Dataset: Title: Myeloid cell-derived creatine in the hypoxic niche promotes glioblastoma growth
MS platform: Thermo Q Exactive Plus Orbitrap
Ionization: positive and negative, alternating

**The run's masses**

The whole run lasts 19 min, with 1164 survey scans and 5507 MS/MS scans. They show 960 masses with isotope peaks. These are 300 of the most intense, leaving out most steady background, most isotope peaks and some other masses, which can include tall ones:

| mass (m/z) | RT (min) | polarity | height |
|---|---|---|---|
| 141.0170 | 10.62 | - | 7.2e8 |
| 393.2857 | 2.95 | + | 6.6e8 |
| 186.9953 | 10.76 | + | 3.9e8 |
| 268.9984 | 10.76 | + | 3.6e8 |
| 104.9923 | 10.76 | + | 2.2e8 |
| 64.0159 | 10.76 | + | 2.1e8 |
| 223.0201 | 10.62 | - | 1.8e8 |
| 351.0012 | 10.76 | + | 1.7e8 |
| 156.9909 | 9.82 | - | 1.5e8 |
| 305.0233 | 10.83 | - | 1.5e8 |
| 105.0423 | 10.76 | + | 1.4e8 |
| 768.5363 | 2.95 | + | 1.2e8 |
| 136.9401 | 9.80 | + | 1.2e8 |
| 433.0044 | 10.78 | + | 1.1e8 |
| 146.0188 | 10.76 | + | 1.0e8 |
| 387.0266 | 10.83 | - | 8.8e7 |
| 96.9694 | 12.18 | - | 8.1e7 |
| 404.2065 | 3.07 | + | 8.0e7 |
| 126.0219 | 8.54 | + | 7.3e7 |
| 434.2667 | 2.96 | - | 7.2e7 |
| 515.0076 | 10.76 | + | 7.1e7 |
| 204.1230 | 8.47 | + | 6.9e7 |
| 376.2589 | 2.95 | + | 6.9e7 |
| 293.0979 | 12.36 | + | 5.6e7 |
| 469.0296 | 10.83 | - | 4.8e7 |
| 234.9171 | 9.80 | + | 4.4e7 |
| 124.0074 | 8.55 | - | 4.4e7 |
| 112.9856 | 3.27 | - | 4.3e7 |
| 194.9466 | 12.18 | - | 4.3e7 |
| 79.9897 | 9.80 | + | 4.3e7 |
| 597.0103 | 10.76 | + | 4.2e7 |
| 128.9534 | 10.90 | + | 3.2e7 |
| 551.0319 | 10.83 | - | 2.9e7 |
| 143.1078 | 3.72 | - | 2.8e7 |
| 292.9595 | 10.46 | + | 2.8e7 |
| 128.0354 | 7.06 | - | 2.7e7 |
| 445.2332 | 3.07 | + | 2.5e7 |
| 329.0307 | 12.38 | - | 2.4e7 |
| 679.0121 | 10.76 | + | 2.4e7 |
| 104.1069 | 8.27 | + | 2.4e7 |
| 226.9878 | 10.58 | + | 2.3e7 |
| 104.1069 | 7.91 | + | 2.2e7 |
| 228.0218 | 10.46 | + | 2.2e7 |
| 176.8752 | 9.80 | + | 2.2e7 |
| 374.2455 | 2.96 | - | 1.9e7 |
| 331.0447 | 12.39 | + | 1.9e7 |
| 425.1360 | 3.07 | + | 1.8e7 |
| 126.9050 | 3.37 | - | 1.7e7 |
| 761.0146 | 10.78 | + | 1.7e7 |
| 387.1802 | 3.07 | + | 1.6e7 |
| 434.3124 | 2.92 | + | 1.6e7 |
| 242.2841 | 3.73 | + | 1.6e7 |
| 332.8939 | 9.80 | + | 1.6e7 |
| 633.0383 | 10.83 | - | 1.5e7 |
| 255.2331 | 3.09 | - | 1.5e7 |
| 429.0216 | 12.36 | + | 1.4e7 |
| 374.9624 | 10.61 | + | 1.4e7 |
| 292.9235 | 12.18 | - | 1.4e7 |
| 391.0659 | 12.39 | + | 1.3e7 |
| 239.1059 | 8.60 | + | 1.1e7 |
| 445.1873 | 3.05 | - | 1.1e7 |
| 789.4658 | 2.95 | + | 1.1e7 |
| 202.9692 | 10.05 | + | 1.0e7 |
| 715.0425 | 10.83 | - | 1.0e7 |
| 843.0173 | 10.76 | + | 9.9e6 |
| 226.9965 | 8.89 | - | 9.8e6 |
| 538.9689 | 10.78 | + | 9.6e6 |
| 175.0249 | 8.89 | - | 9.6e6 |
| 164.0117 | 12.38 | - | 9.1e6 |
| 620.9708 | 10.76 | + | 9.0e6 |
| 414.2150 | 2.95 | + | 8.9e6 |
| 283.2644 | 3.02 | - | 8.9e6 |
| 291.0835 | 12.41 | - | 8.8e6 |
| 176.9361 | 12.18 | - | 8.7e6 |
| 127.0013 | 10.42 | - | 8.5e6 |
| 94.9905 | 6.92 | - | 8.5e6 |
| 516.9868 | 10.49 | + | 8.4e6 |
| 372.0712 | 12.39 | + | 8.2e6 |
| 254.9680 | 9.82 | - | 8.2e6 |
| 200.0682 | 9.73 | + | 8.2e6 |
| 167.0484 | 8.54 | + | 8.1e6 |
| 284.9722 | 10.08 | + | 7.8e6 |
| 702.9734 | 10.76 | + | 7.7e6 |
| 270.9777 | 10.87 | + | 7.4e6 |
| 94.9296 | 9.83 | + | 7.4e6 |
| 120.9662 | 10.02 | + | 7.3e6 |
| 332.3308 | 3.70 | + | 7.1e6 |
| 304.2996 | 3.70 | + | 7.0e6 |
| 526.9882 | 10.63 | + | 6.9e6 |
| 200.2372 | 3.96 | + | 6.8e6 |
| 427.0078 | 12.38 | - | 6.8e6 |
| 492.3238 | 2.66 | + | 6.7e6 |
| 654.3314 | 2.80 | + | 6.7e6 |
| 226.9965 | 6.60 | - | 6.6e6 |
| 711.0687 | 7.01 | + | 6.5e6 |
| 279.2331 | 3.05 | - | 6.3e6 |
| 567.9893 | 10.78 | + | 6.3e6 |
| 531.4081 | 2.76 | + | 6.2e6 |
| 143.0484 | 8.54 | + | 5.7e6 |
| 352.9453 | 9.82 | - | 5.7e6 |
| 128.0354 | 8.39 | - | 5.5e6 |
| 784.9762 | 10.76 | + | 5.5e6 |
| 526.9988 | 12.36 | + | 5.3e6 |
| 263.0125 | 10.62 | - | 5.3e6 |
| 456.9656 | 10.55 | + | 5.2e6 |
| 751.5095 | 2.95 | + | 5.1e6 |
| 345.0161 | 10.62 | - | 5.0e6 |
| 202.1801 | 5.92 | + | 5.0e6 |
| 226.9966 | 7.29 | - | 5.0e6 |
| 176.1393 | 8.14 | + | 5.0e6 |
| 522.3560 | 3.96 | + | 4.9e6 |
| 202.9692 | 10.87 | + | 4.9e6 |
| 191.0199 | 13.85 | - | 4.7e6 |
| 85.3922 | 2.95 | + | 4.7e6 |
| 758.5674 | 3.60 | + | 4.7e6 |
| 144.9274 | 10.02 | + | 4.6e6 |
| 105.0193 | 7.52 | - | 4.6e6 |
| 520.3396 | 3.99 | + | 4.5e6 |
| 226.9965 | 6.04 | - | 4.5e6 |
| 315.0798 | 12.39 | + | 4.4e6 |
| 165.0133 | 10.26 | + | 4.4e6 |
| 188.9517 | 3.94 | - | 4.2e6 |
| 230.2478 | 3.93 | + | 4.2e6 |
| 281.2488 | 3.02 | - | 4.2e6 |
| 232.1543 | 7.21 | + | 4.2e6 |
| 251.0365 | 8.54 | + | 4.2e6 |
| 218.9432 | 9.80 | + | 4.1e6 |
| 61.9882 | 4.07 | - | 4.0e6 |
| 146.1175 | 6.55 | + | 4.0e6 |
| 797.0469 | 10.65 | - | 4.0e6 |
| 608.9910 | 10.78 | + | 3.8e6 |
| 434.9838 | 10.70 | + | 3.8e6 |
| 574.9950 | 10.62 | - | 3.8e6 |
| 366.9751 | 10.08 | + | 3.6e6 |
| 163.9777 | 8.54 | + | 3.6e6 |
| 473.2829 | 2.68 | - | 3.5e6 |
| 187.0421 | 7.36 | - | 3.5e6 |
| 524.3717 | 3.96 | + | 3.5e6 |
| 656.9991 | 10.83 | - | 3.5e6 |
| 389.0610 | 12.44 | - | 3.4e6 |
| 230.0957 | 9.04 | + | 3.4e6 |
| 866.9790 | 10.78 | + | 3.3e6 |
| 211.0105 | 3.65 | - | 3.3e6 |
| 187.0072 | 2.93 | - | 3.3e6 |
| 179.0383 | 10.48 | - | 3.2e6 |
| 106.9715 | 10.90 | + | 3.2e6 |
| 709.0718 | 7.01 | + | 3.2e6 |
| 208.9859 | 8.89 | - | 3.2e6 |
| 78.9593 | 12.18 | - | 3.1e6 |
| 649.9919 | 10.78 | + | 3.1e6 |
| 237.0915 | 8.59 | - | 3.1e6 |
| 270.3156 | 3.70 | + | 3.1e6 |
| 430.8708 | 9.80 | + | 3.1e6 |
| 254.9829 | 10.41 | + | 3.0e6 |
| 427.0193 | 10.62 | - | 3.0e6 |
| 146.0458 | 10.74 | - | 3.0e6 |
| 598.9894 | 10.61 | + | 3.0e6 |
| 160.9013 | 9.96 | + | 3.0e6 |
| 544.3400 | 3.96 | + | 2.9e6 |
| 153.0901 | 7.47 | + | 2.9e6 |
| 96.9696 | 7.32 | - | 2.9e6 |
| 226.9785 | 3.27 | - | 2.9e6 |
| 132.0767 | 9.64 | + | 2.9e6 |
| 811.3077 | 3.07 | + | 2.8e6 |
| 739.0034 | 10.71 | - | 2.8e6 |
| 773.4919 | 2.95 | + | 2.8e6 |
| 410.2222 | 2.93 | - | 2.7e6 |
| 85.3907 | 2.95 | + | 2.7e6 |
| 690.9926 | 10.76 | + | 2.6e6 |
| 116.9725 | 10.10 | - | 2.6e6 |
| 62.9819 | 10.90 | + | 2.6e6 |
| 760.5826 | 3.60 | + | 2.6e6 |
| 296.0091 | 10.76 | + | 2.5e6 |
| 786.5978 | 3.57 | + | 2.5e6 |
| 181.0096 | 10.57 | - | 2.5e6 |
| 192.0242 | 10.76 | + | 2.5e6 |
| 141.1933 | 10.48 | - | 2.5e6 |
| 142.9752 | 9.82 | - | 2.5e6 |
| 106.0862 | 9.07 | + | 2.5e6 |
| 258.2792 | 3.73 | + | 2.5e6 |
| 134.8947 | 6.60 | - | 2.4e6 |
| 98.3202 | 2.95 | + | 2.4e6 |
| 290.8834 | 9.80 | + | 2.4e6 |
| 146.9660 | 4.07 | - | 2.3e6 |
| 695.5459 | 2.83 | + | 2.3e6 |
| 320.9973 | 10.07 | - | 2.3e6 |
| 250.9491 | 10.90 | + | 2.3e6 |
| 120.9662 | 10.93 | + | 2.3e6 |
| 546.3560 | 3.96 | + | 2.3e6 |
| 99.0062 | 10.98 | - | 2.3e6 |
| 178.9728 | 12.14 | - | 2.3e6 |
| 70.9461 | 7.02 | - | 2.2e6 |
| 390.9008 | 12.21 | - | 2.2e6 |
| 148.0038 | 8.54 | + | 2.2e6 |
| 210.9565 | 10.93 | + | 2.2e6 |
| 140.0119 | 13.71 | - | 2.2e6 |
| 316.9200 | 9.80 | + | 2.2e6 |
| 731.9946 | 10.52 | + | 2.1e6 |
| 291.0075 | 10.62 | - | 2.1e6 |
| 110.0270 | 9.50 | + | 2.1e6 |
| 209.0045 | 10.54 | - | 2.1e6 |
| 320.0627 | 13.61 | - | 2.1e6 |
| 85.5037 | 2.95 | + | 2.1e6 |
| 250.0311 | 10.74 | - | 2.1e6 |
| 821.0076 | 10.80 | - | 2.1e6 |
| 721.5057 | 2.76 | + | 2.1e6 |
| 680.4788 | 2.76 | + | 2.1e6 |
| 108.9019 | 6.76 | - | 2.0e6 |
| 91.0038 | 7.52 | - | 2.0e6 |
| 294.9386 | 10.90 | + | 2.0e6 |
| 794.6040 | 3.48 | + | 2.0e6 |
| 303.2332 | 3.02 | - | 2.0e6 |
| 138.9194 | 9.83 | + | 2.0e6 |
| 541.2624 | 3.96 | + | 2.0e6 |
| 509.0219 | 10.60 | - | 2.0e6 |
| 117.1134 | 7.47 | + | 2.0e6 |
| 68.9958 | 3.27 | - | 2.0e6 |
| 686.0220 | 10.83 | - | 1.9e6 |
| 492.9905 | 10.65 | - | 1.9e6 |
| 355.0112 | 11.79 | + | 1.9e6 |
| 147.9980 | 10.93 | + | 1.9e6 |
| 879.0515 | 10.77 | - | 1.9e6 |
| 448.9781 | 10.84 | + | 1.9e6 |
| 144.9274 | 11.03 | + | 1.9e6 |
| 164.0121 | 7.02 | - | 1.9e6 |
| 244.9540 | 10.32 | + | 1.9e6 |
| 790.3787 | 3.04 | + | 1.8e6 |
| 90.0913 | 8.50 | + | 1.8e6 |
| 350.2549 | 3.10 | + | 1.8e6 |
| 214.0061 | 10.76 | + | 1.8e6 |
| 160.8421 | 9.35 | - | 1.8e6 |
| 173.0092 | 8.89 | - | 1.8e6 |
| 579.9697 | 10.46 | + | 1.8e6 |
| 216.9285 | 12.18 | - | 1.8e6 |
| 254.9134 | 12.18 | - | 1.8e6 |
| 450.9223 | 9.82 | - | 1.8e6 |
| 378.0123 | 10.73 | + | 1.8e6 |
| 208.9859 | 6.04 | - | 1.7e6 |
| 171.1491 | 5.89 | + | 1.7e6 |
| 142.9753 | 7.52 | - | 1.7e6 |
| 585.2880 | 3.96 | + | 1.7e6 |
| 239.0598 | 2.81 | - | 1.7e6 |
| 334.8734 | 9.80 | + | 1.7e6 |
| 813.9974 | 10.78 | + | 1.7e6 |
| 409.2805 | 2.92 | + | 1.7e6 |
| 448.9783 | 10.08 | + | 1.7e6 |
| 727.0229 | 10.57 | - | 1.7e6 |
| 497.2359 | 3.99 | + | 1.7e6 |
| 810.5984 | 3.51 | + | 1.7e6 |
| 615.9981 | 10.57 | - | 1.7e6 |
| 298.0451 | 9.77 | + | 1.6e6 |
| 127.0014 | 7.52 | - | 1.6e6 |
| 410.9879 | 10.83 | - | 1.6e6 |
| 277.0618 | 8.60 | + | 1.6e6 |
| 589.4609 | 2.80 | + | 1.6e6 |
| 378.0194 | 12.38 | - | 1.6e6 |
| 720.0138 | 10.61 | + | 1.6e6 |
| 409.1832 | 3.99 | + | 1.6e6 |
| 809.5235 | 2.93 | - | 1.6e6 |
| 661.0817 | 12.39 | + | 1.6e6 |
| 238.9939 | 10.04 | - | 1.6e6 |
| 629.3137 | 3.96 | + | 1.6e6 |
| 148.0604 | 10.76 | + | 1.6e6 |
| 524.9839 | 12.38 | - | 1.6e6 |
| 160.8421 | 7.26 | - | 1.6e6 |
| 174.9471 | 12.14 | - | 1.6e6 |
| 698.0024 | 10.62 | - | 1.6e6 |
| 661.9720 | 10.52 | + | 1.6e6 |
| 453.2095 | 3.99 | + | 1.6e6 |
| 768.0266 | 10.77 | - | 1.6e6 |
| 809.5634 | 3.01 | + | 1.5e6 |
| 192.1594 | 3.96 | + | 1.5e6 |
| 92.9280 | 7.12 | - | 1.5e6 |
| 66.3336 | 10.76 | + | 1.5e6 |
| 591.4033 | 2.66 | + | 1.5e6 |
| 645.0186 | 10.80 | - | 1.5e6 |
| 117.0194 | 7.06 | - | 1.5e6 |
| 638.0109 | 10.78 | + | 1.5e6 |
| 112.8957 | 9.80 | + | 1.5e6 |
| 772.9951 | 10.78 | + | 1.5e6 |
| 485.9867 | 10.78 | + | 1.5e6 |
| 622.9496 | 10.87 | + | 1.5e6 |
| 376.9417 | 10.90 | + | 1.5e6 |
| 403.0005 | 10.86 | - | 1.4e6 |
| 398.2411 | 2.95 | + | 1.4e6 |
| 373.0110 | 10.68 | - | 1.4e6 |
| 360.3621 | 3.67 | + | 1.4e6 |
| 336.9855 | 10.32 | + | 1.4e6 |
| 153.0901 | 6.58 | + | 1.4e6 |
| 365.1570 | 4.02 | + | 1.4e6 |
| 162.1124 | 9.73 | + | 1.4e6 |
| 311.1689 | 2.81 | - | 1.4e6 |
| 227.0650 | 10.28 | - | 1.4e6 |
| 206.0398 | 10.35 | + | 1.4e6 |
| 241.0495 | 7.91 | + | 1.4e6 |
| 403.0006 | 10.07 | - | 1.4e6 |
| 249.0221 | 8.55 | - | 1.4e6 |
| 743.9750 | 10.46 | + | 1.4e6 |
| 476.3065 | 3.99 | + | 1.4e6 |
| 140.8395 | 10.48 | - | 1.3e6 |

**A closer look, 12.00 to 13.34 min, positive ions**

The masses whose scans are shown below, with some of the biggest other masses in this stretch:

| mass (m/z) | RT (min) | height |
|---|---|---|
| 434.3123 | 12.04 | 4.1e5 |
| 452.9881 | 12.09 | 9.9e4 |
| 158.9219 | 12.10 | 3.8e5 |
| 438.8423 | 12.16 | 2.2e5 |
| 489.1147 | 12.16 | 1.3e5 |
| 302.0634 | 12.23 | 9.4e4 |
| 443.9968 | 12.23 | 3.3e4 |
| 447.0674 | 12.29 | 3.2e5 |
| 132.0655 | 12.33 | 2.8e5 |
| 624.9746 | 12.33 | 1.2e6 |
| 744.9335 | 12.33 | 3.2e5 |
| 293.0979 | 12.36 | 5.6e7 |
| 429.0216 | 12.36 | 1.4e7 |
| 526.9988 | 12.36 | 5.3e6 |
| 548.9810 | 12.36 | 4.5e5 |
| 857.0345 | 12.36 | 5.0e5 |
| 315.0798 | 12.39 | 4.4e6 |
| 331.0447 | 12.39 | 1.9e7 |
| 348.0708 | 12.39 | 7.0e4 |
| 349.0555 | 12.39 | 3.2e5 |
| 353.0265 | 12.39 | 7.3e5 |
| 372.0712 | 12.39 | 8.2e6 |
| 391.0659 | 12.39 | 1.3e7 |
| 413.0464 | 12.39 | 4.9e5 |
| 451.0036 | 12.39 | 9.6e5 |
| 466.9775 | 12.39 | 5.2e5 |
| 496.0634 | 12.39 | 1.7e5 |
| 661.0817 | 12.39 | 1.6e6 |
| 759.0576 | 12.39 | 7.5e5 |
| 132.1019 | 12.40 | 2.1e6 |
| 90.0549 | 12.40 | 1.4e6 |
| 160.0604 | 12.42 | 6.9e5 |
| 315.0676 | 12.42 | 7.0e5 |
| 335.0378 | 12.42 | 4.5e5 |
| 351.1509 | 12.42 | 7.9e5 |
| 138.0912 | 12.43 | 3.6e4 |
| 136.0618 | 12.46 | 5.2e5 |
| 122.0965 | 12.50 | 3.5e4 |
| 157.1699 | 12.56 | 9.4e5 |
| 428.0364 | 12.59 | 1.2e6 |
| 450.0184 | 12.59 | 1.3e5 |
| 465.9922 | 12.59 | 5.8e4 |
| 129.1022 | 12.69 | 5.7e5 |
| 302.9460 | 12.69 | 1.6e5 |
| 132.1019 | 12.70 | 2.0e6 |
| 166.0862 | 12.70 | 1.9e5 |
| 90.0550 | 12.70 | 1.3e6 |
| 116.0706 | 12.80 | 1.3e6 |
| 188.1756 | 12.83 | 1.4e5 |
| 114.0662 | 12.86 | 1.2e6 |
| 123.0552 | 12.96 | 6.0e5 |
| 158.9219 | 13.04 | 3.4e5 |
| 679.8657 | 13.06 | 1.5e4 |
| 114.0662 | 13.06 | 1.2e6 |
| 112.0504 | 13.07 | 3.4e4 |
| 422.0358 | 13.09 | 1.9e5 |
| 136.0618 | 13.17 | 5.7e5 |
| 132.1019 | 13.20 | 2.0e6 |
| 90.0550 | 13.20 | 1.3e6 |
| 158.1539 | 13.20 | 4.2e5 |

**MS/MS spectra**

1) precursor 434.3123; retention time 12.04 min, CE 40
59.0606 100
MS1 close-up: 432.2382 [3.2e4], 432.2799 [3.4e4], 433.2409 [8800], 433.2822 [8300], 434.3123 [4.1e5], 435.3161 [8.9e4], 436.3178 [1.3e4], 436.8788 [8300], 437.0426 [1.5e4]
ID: Tentative composition C23H40N5O3+. This ion alone may not settle the call.
Annotated peaks:
  59.0606: C2H7N2+

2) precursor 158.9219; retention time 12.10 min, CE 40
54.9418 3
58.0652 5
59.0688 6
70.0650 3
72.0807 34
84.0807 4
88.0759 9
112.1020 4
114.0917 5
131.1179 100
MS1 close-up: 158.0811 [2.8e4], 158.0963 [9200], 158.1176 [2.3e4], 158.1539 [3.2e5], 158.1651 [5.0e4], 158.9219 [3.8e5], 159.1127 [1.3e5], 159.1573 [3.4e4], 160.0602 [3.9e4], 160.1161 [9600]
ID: Unknown.

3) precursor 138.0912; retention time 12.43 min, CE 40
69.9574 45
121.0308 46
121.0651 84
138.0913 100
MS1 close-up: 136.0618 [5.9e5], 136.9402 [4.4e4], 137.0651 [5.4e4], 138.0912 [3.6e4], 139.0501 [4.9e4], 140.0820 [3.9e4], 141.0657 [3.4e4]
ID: Ion formula C8H12NO+; adduct and structure open.

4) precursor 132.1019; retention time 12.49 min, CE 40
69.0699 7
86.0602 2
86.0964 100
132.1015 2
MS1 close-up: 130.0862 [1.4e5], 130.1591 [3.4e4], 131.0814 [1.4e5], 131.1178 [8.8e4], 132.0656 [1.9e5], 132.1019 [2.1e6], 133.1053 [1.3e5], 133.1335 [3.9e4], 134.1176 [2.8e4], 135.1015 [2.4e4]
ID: Tentatively Isoleucine, CCC(C)C(N)C(=O)O or a related isomer (C6H13NO2, [M+H]+). Class: Carboxylic acids and derivatives.
Annotated peaks:
  69.0699: C5H9+ loss of CH5NO2
  86.0964: C5H12N+ loss of CH2O2
  132.1015: C6H14NO2+ (precursor)

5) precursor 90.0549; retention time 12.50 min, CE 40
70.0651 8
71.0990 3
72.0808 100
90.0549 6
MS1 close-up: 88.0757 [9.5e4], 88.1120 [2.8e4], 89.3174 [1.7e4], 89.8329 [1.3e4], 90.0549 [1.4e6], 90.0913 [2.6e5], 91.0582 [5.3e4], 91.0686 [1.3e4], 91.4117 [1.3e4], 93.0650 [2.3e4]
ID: Ion formula C3H8NO2+; adduct and structure open. Some main peaks are unassigned, so the spectrum may be mixed.

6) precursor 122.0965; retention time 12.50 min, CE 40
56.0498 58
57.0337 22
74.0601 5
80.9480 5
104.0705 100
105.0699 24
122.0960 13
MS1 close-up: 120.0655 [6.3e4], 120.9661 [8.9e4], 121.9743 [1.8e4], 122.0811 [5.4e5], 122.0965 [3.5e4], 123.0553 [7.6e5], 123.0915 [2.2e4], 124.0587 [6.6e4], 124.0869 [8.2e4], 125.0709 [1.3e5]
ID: Ion formula C8H12N+; adduct and structure open. The spectrum may be mixed.

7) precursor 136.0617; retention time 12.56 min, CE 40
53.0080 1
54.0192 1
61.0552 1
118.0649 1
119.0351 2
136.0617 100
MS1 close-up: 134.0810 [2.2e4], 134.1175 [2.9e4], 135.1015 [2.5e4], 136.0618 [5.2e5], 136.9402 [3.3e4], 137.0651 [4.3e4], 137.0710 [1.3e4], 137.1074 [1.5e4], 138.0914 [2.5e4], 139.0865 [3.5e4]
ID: Ion formula C5H6N5+; adduct and structure open.

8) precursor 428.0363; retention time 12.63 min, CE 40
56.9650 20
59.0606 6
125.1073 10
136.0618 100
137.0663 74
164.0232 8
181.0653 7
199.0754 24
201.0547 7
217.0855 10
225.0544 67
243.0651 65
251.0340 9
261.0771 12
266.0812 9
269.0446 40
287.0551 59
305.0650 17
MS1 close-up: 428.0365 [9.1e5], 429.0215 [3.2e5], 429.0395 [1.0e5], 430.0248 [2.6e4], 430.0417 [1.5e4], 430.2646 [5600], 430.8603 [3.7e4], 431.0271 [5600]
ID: C10H16N5O10P2+; most likely C10H15N5O10P2 as [M+H]+. No structure assigned. Class: Purine nucleotides.
Annotated peaks:
  59.0606: C2H7N2+
  125.1073: C7H13N2+
  136.0618: C5H6N5+
  251.0340: C7H13N2O4P2+
  269.0446: C7H15N2O5P2+
  305.0650: C9H14N4O6P+
Chance of each structure for C10H15N5O10P2 [M+H]+:
  Adenosine 5'-diphosphate, Nc1ncnc2c1ncn2C1OC(COP(=O)(O)OP(=O)(O)O)C(O)C1O 0.21
  Adenosine 3',5'-diphosphate, Nc1ncnc2c1ncn2C1OC(COP(=O)(O)O)C(OP(=O)(O)O)C1O 0.09
  adenosine-2'-5'-diphosphate, Nc1ncnc2c1ncn2C1OC(COP(=O)(O)O)C(O)C1OP(=O)(O)O 0.04
  none of these 0.66

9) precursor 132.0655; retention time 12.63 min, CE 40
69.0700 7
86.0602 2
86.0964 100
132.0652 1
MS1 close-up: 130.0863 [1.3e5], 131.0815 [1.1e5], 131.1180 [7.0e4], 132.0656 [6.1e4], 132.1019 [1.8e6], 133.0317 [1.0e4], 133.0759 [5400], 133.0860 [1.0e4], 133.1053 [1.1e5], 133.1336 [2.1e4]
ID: Tentative composition C5H10NO3+. This spectrum alone may not be enough to confirm it. Some main peaks are unassigned, so the spectrum may be mixed. The spectrum may be mixed.

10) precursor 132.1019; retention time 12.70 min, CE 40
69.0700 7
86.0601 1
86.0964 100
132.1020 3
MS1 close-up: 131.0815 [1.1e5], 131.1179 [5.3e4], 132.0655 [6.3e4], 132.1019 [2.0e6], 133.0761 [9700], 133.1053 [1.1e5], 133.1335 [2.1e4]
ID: Tentatively Isoleucine, CCC(C)C(N)C(=O)O or a related isomer (C6H13NO2, [M+H]+). Class: Carboxylic acids and derivatives.
Annotated peaks:
  69.0700: C5H9+ loss of CH5NO2
  86.0964: C5H12N+ loss of CH2O2
  132.1020: C6H14NO2+ (precursor)

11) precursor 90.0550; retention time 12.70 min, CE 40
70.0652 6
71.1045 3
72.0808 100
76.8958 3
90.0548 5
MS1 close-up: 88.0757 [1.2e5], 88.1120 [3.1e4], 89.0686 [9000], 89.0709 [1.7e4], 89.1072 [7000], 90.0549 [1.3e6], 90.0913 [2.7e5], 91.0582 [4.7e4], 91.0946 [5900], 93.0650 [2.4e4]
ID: Ion formula C3H8NO2+; adduct and structure open. Some main peaks are unassigned, so the spectrum may be mixed.

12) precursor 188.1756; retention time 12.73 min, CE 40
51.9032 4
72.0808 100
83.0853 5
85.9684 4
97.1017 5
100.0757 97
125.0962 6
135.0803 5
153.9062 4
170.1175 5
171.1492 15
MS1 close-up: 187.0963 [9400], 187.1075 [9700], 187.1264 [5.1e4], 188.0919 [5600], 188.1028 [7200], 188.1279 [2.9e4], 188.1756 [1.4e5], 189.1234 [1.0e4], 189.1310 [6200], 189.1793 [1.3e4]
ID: Likely N1-Acetylspermidine, CC(=O)NCCCNCCCCN or a close isomer (C9H21N3O, [M+H]+). Class: Carboximidic acids and derivatives.
Annotated peaks:
  72.0808: C4H10N+
  83.0853: C6H11+
  97.1017: C7H13+ loss of C2H9N3O
  100.0757: C5H10NO+ loss of C4H12N2
  171.1492: C9H19N2O+ loss of NH3
Chance of each structure for C9H21N3O [M+H]+:
  N1-Acetylspermidine, CC(=O)NCCCNCCCCN 0.35
  none of these 0.65

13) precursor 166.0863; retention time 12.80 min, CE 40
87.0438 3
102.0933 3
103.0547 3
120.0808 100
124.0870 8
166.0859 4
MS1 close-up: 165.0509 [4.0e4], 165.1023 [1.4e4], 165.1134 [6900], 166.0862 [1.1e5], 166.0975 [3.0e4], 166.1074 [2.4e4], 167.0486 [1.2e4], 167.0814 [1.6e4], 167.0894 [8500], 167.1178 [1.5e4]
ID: C9H12NO2+; most likely C9H11NO2 as [M+H]+. No structure assigned.
Annotated peaks:
  120.0808: C8H10N+ loss of CH2O2
  166.0859: C9H12NO2+ (precursor)
Chance of each structure for C9H11NO2 [M+H]+:
  Phenylalanine, NC(Cc1ccccc1)C(=O)O 0.36
  none of these 0.64

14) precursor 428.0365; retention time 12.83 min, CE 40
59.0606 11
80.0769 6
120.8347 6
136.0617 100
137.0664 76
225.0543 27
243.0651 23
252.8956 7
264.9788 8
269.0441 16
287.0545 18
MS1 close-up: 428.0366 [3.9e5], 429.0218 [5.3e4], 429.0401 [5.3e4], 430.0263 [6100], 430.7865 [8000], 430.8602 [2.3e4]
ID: C10H16N5O10P2+; most likely C10H15N5O10P2 as [M+H]+. No structure assigned. Class: Purine nucleotides.
Annotated peaks:
  59.0606: C2H7N2+
  136.0617: C5H6N5+
  287.0545: C9H12N4O5P+
Chance of each structure for C10H15N5O10P2 [M+H]+:
  Adenosine 5'-diphosphate, Nc1ncnc2c1ncn2C1OC(COP(=O)(O)OP(=O)(O)O)C(O)C1O 0.21
  Adenosine 3',5'-diphosphate, Nc1ncnc2c1ncn2C1OC(COP(=O)(O)O)C(OP(=O)(O)O)C1O 0.09
  adenosine-2'-5'-diphosphate, Nc1ncnc2c1ncn2C1OC(COP(=O)(O)O)C(O)C1OP(=O)(O)O 0.04
  none of these 0.66

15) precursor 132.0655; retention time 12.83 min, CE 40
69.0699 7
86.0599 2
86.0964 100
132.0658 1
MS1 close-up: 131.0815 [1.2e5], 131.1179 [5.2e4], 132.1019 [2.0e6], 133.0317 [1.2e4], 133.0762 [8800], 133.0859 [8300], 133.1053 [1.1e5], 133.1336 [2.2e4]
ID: Tentative composition C5H10NO3+. This spectrum alone may not be enough to confirm it. Some main peaks are unassigned, so the spectrum may be mixed. The spectrum may be mixed.

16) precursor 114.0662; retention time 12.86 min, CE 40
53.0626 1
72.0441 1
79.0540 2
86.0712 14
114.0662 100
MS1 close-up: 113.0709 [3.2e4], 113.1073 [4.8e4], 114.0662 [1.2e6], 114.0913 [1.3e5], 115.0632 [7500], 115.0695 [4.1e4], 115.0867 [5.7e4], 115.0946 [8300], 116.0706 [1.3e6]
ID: C4H8N3O+; most likely C4H7N3O as [M+H]+. No structure assigned.
Annotated peaks:
  72.0441: C3H6NO+ loss of CH2N2
  86.0712: C3H8N3+ loss of CO
  114.0662: C4H8N3O+ (precursor)
Chance of each structure for C4H7N3O [M+H]+:
  Creatinine, Cn1cc(O)nc1N 0.14
  none of these 0.86

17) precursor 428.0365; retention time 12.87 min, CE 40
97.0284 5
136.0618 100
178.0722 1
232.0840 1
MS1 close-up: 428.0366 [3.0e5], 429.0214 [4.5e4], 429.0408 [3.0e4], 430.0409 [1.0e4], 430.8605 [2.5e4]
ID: Likely Adenosine 5'-diphosphate, Nc1ncnc2c1ncn2C1OC(COP(=O)(O)OP(=O)(O)O)C(O)C1O or a close isomer (C10H15N5O10P2, [M+H]+). Class: Purine nucleotides.
Annotated peaks:
  97.0284: C5H5O2+
  136.0618: C5H6N5+
Chance of each structure for C10H15N5O10P2 [M+H]+:
  Adenosine 5'-diphosphate, Nc1ncnc2c1ncn2C1OC(COP(=O)(O)OP(=O)(O)O)C(O)C1O 0.46
  Adenosine 3',5'-diphosphate, Nc1ncnc2c1ncn2C1OC(COP(=O)(O)O)C(OP(=O)(O)O)C1O 0.06
  none of these 0.48

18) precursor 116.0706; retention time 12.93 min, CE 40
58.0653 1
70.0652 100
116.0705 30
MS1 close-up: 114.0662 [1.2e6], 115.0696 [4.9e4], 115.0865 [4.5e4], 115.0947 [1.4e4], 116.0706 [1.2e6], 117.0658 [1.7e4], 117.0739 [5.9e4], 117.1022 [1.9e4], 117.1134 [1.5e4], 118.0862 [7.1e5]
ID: Likely Proline, O=C(O)C1CCCN1 or a close isomer (C5H9NO2, [M+H]+). Class: Carboxylic acids and derivatives.
Annotated peaks:
  70.0652: C4H8N+ loss of CH2O2
  116.0705: C5H10NO2+ (precursor)
Chance of each structure for C5H9NO2 [M+H]+:
  Proline, O=C(O)C1CCCN1 0.49
  none of these 0.51

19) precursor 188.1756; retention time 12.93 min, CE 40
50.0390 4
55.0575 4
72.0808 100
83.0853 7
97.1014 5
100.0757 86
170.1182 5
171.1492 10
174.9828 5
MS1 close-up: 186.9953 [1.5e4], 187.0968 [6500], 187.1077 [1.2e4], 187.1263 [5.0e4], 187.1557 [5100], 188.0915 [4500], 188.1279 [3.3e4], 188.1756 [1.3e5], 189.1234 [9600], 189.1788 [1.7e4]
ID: Tentatively N8-Acetylspermidine, CC(=O)NCCCCNCCCN or a related isomer (C9H21N3O, [M+H]+). Class: Carboximidic acids and derivatives.
Annotated peaks:
  72.0808: C4H10N+
  83.0853: C6H11+
  97.1014: C7H13+ loss of C2H9N3O
  100.0757: C5H10NO+ loss of C4H12N2
  171.1492: C9H19N2O+ loss of NH3

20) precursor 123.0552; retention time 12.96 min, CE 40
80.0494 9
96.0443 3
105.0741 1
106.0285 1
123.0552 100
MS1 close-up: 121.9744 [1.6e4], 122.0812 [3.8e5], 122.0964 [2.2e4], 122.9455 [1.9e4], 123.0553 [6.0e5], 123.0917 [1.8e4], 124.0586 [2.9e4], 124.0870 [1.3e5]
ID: Likely Nicotinamide, NC(=O)c1cccnc1 (C6H6N2O, [M+H]+). Class: Pyridines and derivatives.
Annotated peaks:
  80.0494: C5H6N+ loss of HNCO
  96.0443: C5H6NO+ loss of HCN
  106.0285: C6H4NO+ loss of NH3
  123.0552: C6H7N2O+ (precursor)
Chance of each structure for C6H6N2O [M+H]+:
  Nicotinamide, NC(=O)c1cccnc1 0.87
  none of these 0.13

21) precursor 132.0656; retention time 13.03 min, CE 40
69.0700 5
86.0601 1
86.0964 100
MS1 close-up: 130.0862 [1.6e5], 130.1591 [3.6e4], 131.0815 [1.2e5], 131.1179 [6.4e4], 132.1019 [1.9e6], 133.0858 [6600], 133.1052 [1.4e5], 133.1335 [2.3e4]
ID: Tentative composition C5H10NO3+. This spectrum alone may not be enough to confirm it. Some main peaks are unassigned, so the spectrum may be mixed. The spectrum may be mixed.

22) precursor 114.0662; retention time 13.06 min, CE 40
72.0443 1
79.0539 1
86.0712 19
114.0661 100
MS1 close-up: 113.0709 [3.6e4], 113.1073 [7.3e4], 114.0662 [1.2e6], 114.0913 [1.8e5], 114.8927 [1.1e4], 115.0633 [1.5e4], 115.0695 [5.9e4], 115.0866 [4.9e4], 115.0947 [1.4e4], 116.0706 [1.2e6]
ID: C4H8N3O+; most likely C4H7N3O as [M+H]+. No structure assigned.
Annotated peaks:
  72.0443: C3H6NO+ loss of CH2N2
  86.0712: C3H8N3+ loss of CO
  114.0661: C4H8N3O+ (precursor)
Chance of each structure for C4H7N3O [M+H]+:
  Creatinine, CN1CC(=O)NC1=N 0.15
  none of these 0.85

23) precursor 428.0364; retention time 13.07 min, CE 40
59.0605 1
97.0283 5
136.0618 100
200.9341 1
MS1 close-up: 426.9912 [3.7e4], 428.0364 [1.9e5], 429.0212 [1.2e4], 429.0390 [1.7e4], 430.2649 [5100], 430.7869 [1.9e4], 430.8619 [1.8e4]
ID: Tentatively Adenosine 5'-diphosphate, Nc1ncnc2c1ncn2C1OC(COP(=O)(O)OP(=O)(O)O)C(O)C1O (C10H15N5O10P2, [M+H]+). Class: Purine nucleotides.
Annotated peaks:
  97.0283: C5H5O2+
  136.0618: C5H6N5+
Chance of each structure for C10H15N5O10P2 [M+H]+:
  Adenosine 5'-diphosphate, Nc1ncnc2c1ncn2C1OC(COP(=O)(O)OP(=O)(O)O)C(O)C1O 0.64
  Adenosine 3',5'-diphosphate, Nc1ncnc2c1ncn2C1OC(COP(=O)(O)O)C(OP(=O)(O)O)C1O 0.05
  none of these 0.31

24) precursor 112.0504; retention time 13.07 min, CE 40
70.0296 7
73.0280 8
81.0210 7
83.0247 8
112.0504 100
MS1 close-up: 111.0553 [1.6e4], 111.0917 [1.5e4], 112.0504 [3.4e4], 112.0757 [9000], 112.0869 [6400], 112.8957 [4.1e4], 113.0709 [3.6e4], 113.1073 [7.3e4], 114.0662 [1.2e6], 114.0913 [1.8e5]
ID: Tentative composition C4H6N3O+.
Annotated peaks:
  70.0296: C3H4NO+ loss of CH2N2
  83.0247: C3H3N2O+ loss of CH3N
  112.0504: C4H6N3O+ (precursor)
Chance of each structure for C4H5N3O [M+H]+:
  Imexon, NC1=NC(=O)N2CC12 0.11
  none of these 0.89

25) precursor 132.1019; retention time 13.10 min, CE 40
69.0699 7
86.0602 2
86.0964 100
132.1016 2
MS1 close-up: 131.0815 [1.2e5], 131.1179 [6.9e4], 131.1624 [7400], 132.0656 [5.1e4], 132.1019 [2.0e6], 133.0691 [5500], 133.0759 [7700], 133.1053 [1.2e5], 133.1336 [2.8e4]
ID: Tentatively Isoleucine, CCC(C)C(N)C(=O)O or a related isomer (C6H13NO2, [M+H]+). Class: Carboxylic acids and derivatives.
Annotated peaks:
  69.0699: C5H9+ loss of CH5NO2
  86.0964: C5H12N+ loss of CH2O2
  132.1016: C6H14NO2+ (precursor)

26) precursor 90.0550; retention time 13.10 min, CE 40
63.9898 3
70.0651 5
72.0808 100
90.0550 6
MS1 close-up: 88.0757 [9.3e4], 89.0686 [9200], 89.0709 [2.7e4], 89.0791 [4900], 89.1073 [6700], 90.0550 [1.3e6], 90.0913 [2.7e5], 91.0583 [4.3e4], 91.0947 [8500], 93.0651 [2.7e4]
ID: Ion formula C3H8NO2+; adduct and structure open. Some main peaks are unassigned, so the spectrum may be mixed.

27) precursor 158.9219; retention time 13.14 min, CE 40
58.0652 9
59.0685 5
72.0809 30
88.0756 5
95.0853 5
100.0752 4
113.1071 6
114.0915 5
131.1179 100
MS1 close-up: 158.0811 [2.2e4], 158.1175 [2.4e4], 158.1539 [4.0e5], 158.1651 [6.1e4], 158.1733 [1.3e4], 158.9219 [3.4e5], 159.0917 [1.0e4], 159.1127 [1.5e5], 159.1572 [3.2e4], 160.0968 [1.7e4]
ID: Unknown.

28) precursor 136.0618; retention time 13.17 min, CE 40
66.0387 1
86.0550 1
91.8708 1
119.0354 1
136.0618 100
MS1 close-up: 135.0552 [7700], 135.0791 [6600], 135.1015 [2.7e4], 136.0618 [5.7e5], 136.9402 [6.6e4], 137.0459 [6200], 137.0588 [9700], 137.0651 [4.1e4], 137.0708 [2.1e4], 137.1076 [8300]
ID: Ion formula C5H6N5+; adduct and structure open. Possibly formed in the source.

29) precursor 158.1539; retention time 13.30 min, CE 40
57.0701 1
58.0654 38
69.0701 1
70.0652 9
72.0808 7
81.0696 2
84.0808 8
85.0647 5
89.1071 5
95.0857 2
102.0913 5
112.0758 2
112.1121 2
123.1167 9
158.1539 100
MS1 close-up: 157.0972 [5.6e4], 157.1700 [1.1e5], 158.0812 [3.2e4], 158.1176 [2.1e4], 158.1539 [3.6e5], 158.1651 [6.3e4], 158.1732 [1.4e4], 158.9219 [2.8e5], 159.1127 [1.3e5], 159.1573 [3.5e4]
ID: C9H20NO+; most likely C9H19NO as [M+H]+. No structure assigned.
Annotated peaks:
  58.0654: C3H8N+
  70.0652: C4H8N+ loss of C5H12O
  72.0808: C4H10N+ loss of C5H10O
  81.0696: C6H9+
  84.0808: C5H10N+ loss of C4H10O
  85.0647: C5H9O+ loss of C4H11N
  95.0857: C7H11+
  102.0913: C5H12NO+ loss of C4H8
  112.1121: C7H14N+ loss of C2H6O
  123.1167: C9H15+ loss of H2O + NH3
  158.1539: C9H20NO+ (precursor)
Chance of each structure for C9H19NO [M+H]+:
  2,2,6,6-Tetramethyl-4-piperidinol, CC1(C)CC(O)CC(C)(C)N1 0.44
  none of these 0.56

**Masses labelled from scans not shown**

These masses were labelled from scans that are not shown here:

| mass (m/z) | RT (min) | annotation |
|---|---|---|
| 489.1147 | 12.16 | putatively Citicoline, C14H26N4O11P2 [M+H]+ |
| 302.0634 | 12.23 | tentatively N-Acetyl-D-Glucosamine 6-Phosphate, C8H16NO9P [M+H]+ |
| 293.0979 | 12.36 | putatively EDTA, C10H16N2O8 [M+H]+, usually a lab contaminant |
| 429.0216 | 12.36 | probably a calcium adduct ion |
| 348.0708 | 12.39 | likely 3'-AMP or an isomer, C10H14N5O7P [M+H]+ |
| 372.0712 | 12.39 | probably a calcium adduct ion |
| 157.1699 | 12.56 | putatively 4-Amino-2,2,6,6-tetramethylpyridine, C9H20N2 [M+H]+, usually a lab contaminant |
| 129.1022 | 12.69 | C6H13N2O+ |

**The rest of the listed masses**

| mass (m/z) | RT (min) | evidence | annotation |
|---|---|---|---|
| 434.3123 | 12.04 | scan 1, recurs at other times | tentatively C23H40N5O3+ (perhaps background, or a peak's tail) |
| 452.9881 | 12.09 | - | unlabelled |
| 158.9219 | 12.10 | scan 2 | unlabelled |
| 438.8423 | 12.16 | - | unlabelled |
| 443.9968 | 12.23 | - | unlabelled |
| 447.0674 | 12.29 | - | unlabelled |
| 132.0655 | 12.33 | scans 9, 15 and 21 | tentatively C5H10NO3+ (the spectrum may be mixed) |
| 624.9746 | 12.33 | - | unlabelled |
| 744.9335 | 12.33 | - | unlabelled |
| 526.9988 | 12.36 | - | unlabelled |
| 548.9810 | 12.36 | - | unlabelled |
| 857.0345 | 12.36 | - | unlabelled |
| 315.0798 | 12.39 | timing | probably [M+Na]+ of the molecule that gives 293.0979 (putatively EDTA), usually a lab contaminant |
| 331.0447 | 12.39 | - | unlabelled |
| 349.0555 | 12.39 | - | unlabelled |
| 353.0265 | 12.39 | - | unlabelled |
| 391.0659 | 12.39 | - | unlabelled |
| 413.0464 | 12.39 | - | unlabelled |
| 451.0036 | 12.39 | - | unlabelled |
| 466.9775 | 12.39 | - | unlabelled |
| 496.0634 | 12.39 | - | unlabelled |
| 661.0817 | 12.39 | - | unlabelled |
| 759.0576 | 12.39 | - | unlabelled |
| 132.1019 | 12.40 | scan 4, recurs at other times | tentatively Isoleucine or an isomer, C6H13NO2 [M+H]+ (perhaps background, or a peak's tail) |
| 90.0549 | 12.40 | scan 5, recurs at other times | probably C3H8NO2+ (the spectrum may be mixed) (perhaps background, or a peak's tail) |
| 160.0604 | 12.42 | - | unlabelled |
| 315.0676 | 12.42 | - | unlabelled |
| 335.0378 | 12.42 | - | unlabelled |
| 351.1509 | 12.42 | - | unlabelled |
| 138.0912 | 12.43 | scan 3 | probably C8H12NO+ |
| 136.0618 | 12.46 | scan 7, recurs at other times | probably C5H6N5+ (perhaps background, or a peak's tail) |
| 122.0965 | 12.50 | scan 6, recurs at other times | probably C8H12N+ (the spectrum may be mixed) (perhaps background, or a peak's tail) |
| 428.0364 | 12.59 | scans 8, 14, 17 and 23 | likely Adenosine 5'-diphosphate or an isomer, C10H15N5O10P2 [M+H]+ |
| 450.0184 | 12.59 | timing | probably [M+Na]+ of the molecule that gives 428.0364 (likely Adenosine 5'-diphosphate or an isomer) |
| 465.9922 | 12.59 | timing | probably [M+K]+ of the molecule that gives 428.0364 (likely Adenosine 5'-diphosphate or an isomer) |
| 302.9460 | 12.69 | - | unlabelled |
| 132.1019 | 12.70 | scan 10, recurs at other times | tentatively Isoleucine or an isomer, C6H13NO2 [M+H]+ (perhaps background, or a peak's tail) |
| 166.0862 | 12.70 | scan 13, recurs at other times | probably C9H11NO2 [M+H]+ (perhaps background, or a peak's tail) |
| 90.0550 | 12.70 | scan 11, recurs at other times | probably C3H8NO2+ (the spectrum may be mixed) (perhaps background, or a peak's tail) |
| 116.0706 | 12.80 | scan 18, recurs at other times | likely Proline or an isomer, C5H9NO2 [M+H]+ (perhaps background, or a peak's tail) |
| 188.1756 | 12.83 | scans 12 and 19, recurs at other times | likely N1-Acetylspermidine or an isomer, C9H21N3O [M+H]+ (perhaps background, or a peak's tail) |
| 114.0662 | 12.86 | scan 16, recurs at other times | probably C4H7N3O [M+H]+ (perhaps background, or a peak's tail) |
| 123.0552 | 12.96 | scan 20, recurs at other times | likely Nicotinamide, C6H6N2O [M+H]+ (perhaps background, or a peak's tail) |
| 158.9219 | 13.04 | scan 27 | unlabelled |
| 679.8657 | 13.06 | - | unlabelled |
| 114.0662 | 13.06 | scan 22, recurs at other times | probably C4H7N3O [M+H]+ (perhaps background, or a peak's tail) |
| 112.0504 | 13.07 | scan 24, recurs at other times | tentatively C4H6N3O+ (perhaps background, or a peak's tail) |
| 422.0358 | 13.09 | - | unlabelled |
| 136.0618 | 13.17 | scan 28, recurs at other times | probably C5H6N5+ (perhaps background, or a peak's tail) |
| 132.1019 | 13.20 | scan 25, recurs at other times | tentatively Isoleucine or an isomer, C6H13NO2 [M+H]+ (perhaps background, or a peak's tail) |
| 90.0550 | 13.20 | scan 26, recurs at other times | probably C3H8NO2+ (the spectrum may be mixed) (perhaps background, or a peak's tail) |
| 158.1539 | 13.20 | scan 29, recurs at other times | probably C9H19NO [M+H]+ (perhaps background, or a peak's tail) |

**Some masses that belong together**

- At 12.36 min, 2 masses probably come from one molecule, putatively EDTA (C10H16N2O8), usually a lab contaminant: 293.0979 [M+H]+ and 315.0798 [M+Na]+.
- At 12.59 min, 3 masses probably come from one molecule, likely Adenosine 5'-diphosphate or an isomer (C10H15N5O10P2): 428.0364 [M+H]+, 450.0184 [M+Na]+ and 465.9922 [M+K]+.